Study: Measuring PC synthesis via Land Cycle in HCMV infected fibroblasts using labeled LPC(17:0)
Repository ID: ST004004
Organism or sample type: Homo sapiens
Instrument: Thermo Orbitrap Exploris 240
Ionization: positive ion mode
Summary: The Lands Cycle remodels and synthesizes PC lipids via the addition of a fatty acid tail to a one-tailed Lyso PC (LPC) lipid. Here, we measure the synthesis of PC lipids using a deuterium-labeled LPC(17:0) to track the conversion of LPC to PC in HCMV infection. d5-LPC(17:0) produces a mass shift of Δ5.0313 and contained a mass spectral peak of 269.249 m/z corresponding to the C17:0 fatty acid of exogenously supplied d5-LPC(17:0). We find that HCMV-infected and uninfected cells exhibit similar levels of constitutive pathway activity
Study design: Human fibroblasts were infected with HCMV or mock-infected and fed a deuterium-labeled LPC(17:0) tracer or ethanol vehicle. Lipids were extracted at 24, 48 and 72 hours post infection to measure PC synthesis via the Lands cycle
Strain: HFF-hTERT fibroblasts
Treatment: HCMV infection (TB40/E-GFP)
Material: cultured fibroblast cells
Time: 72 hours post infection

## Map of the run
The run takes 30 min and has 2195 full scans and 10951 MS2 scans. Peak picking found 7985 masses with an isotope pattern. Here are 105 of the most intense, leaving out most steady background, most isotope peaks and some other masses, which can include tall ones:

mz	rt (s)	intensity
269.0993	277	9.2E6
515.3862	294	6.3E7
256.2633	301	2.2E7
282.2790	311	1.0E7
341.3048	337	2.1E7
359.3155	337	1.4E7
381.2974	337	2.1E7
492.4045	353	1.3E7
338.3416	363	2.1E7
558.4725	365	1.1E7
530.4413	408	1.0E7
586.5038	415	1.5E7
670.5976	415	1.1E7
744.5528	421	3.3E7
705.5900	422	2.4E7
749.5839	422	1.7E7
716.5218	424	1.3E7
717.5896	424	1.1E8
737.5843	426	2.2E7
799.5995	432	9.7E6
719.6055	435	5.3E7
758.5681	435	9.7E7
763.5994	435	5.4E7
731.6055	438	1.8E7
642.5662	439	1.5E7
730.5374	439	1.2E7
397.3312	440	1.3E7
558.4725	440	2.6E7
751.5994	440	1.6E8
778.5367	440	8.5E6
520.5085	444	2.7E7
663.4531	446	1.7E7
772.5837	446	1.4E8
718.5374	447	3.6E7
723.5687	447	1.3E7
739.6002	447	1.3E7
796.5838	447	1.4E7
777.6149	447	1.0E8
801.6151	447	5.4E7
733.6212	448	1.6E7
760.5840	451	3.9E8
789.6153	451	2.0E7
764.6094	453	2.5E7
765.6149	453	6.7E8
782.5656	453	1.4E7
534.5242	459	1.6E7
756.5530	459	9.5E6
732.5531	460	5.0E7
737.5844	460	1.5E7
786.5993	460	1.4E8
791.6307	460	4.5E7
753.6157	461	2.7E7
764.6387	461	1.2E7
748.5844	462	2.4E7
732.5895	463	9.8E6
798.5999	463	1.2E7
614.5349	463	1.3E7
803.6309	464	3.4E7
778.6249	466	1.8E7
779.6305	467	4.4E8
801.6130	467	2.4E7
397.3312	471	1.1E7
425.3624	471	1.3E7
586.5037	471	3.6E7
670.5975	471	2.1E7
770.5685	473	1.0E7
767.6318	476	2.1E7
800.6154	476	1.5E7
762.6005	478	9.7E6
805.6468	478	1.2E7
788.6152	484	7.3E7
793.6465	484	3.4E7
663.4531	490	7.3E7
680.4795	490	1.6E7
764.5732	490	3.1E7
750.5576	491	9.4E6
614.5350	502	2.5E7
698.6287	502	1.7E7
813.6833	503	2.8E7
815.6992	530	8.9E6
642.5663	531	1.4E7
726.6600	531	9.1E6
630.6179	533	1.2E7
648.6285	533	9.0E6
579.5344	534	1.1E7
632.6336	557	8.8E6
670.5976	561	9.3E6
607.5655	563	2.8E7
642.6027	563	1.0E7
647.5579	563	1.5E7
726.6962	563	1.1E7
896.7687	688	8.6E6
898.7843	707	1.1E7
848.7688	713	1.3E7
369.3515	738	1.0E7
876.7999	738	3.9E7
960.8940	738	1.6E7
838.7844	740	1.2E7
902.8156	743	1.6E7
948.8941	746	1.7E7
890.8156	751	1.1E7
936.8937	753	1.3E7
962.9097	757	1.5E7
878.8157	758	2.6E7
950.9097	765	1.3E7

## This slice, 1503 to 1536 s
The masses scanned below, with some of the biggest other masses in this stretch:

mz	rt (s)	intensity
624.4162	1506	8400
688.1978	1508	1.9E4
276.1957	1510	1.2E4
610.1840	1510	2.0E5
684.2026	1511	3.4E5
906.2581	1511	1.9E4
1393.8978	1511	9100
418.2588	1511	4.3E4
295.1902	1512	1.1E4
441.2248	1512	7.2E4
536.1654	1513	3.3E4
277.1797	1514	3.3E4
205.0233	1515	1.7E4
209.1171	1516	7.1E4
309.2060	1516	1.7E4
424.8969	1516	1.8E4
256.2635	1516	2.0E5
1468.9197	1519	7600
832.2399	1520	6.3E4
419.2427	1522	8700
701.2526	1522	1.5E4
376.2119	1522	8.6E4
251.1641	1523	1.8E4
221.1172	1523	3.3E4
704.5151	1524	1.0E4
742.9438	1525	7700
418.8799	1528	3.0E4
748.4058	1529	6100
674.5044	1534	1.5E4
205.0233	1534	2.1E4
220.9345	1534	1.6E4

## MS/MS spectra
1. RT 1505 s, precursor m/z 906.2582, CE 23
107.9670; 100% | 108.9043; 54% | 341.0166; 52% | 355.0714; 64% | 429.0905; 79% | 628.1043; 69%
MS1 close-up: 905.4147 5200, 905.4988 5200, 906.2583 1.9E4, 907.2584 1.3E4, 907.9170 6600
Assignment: Reads as siloxane background ion. This scan alone may not settle the call. Confidence 0.93.

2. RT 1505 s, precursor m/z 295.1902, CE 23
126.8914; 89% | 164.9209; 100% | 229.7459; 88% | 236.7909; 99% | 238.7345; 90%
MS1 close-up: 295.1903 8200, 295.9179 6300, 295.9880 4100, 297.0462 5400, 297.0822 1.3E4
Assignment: Tentative composition C17H27O4+. Much of the strong signal is not assigned to this ion.

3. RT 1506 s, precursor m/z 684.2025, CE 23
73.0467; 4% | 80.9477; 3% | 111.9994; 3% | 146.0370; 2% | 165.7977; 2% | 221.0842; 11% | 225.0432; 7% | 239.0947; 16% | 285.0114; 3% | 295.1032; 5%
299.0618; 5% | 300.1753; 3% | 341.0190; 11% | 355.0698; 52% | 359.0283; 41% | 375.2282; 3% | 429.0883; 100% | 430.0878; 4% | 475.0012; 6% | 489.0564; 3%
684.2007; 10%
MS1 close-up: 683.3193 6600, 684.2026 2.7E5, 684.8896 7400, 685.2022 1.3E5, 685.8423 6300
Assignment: Reads as siloxane background ion. Confidence 0.95.

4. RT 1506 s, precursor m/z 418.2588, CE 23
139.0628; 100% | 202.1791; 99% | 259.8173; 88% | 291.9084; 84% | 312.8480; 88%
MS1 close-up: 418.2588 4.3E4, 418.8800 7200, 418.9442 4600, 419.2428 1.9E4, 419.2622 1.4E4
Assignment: Tentative composition C24H36NO5+. Much of the strong signal is not assigned to this ion.

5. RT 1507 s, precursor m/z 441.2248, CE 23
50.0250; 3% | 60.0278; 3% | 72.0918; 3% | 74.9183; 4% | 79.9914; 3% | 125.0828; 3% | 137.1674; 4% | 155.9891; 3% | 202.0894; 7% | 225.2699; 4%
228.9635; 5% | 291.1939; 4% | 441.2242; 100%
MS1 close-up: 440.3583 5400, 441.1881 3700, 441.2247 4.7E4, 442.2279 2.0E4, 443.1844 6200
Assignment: Ion formula C24H34NaO6+; adduct and structure open. This scan alone may not settle the call.

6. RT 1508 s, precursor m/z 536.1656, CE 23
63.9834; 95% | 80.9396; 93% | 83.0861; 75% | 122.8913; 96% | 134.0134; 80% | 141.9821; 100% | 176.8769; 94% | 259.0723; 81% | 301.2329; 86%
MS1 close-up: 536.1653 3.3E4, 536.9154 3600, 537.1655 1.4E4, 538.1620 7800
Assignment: Reads as siloxane background ion. This scan alone may not settle the call. Confidence 0.93.

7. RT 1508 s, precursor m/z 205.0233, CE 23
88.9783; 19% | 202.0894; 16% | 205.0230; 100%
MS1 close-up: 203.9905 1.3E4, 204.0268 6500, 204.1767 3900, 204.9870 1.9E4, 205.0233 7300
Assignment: Reads as inorganic or metal-containing ion. This scan alone may not settle the call. Confidence 0.78. The spectrum may be mixed.

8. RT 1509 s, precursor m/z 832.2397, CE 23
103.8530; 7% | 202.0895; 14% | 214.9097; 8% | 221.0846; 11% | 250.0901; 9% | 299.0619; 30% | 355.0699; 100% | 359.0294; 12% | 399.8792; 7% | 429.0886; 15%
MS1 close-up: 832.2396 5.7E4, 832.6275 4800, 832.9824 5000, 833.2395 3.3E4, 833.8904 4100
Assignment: Reads as siloxane background ion. This scan alone may not settle the call. Confidence 0.93.

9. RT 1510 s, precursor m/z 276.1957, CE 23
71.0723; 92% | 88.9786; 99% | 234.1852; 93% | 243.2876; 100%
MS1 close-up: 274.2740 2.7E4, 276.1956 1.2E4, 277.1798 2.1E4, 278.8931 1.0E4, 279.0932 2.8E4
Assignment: Neutral losses: C2H2O to 234.1852. Tentative composition C17H26NO2+. Much of the strong signal is not assigned to this ion.

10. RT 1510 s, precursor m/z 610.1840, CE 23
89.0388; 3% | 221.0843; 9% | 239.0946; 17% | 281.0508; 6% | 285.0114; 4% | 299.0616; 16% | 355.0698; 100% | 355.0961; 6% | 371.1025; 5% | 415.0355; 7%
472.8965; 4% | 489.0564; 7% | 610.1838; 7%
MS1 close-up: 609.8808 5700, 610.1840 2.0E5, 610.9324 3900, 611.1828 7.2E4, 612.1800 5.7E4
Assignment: Reads as siloxane background ion. Confidence 0.95.

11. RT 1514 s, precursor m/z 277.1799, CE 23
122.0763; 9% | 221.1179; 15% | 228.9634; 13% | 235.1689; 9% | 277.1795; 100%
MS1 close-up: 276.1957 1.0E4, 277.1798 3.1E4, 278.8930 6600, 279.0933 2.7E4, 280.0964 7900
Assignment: Assigned ions: 235.1689 C15H23O2+, 221.1179 C13H17O3+. Ion formula C17H25O3+; adduct and structure open. Confidence 0.93.
Candidates for C17H24O3 [M+H]+, with the chance of each: COc1cc(CC=C(C)C)c(O)c2c1CCC(C)(C)O2, p=0.14; COc1c2c(cc3c1OC(C)(C)CC3)OC(C)(C)CC2, p=0.04; other, p=0.82

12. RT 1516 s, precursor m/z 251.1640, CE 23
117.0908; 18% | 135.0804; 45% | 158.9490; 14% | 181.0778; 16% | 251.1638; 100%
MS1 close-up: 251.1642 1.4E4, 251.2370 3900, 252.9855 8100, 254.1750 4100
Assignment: Ion formula C15H23O3+; adduct and structure open. Confidence 0.98.

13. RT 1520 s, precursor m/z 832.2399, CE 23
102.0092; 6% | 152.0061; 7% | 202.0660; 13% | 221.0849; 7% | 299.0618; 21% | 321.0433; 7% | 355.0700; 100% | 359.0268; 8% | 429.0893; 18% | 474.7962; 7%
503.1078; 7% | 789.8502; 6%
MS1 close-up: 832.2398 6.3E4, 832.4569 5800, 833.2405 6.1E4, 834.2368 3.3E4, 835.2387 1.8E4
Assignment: Reads as siloxane background ion. This scan alone may not settle the call. Confidence 0.93.

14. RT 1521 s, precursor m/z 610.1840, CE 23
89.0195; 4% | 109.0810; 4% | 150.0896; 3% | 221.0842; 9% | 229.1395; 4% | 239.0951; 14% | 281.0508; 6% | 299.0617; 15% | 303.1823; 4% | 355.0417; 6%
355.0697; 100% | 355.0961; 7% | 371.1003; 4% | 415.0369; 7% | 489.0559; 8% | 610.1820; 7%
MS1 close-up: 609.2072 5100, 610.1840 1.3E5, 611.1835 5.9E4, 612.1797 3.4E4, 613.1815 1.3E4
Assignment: Reads as siloxane background ion. Confidence 0.95.

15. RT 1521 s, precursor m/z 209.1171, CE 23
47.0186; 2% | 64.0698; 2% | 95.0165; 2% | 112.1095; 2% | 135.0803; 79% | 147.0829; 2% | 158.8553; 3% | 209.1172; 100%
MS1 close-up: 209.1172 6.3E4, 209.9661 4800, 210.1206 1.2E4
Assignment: Ion formula C12H17O3+; adduct and structure open. Confidence 0.91.

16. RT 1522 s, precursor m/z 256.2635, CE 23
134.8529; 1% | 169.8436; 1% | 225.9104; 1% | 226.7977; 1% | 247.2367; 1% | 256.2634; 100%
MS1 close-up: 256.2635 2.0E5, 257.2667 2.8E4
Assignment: Tentative composition C16H34NO+.

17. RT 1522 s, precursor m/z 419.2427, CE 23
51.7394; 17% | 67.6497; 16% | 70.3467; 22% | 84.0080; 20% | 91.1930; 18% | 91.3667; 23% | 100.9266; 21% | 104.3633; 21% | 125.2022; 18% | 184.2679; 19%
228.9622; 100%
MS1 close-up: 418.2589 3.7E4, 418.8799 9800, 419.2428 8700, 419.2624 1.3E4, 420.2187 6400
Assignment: Tentative composition C24H35O6+. Another ion of the same compound would help confirm this. Much of the strong signal is not assigned to this ion. The spectrum may be mixed.

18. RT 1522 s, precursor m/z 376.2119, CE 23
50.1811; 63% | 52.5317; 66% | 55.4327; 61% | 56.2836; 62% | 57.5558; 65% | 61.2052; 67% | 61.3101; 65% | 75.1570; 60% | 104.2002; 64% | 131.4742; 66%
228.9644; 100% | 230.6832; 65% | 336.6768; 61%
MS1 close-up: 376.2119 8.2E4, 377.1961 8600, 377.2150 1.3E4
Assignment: Tentative composition C21H30NO5+. This scan alone may not settle the call. Much of the strong signal is not assigned to this ion.

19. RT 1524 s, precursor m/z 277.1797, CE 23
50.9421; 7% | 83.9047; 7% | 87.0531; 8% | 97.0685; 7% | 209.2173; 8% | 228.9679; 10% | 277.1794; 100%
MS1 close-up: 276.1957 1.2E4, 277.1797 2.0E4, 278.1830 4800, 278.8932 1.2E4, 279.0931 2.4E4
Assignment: Tentative composition C17H25O3+. This scan alone may not settle the call.

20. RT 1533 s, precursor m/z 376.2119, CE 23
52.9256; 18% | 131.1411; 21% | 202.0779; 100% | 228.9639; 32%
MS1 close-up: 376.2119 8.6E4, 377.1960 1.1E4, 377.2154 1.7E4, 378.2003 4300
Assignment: Tentative composition C21H30NO5+. This scan alone may not settle the call. Confidence 0.73.

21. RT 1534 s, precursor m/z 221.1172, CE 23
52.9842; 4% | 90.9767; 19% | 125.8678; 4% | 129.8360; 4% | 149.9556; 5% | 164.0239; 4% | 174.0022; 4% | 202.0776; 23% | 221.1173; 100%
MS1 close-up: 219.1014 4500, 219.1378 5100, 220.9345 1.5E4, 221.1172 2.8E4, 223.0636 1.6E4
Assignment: Tentative composition C13H17O3+. May be an in-source fragment.

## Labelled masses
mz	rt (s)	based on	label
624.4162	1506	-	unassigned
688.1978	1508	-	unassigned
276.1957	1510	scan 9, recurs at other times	tentatively C17H26NO2+ (the spectrum may be mixed) (perhaps background, or a peak's tail)
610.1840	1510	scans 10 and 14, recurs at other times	probably a siloxane background ion (perhaps background, or a peak's tail)
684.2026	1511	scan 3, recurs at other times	probably a siloxane background ion (perhaps background, or a peak's tail)
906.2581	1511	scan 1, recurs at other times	probably a siloxane background ion (perhaps background, or a peak's tail)
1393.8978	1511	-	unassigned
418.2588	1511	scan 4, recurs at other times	tentatively C24H36NO5+ (the spectrum may be mixed) (perhaps background, or a peak's tail)
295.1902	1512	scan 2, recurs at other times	tentatively C17H27O4+ (the spectrum may be mixed) (perhaps background, or a peak's tail)
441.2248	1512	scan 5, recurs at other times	probably C24H34NaO6+ (perhaps background, or a peak's tail)
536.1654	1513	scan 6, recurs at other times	probably a siloxane background ion (perhaps background, or a peak's tail)
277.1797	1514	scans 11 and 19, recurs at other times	C17H25O3+ (perhaps background, or a peak's tail)
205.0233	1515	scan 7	probably an inorganic or metal-containing ion
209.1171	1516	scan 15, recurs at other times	C12H17O3+ (perhaps background, or a peak's tail)
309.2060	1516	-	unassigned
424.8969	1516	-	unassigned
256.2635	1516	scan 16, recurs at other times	tentatively C16H34NO+ (perhaps background, or a peak's tail)
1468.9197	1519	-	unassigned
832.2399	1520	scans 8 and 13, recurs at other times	probably a siloxane background ion (perhaps background, or a peak's tail)
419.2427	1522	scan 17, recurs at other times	tentatively C24H35O6+ (the spectrum may be mixed) (perhaps background, or a peak's tail)
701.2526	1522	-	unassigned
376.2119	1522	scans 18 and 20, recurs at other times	tentatively C21H30NO5+ (the spectrum may be mixed) (perhaps background, or a peak's tail)
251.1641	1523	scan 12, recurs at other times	C15H23O3+ (perhaps background, or a peak's tail)
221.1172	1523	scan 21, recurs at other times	tentatively C13H17O3+ (perhaps background, or a peak's tail)
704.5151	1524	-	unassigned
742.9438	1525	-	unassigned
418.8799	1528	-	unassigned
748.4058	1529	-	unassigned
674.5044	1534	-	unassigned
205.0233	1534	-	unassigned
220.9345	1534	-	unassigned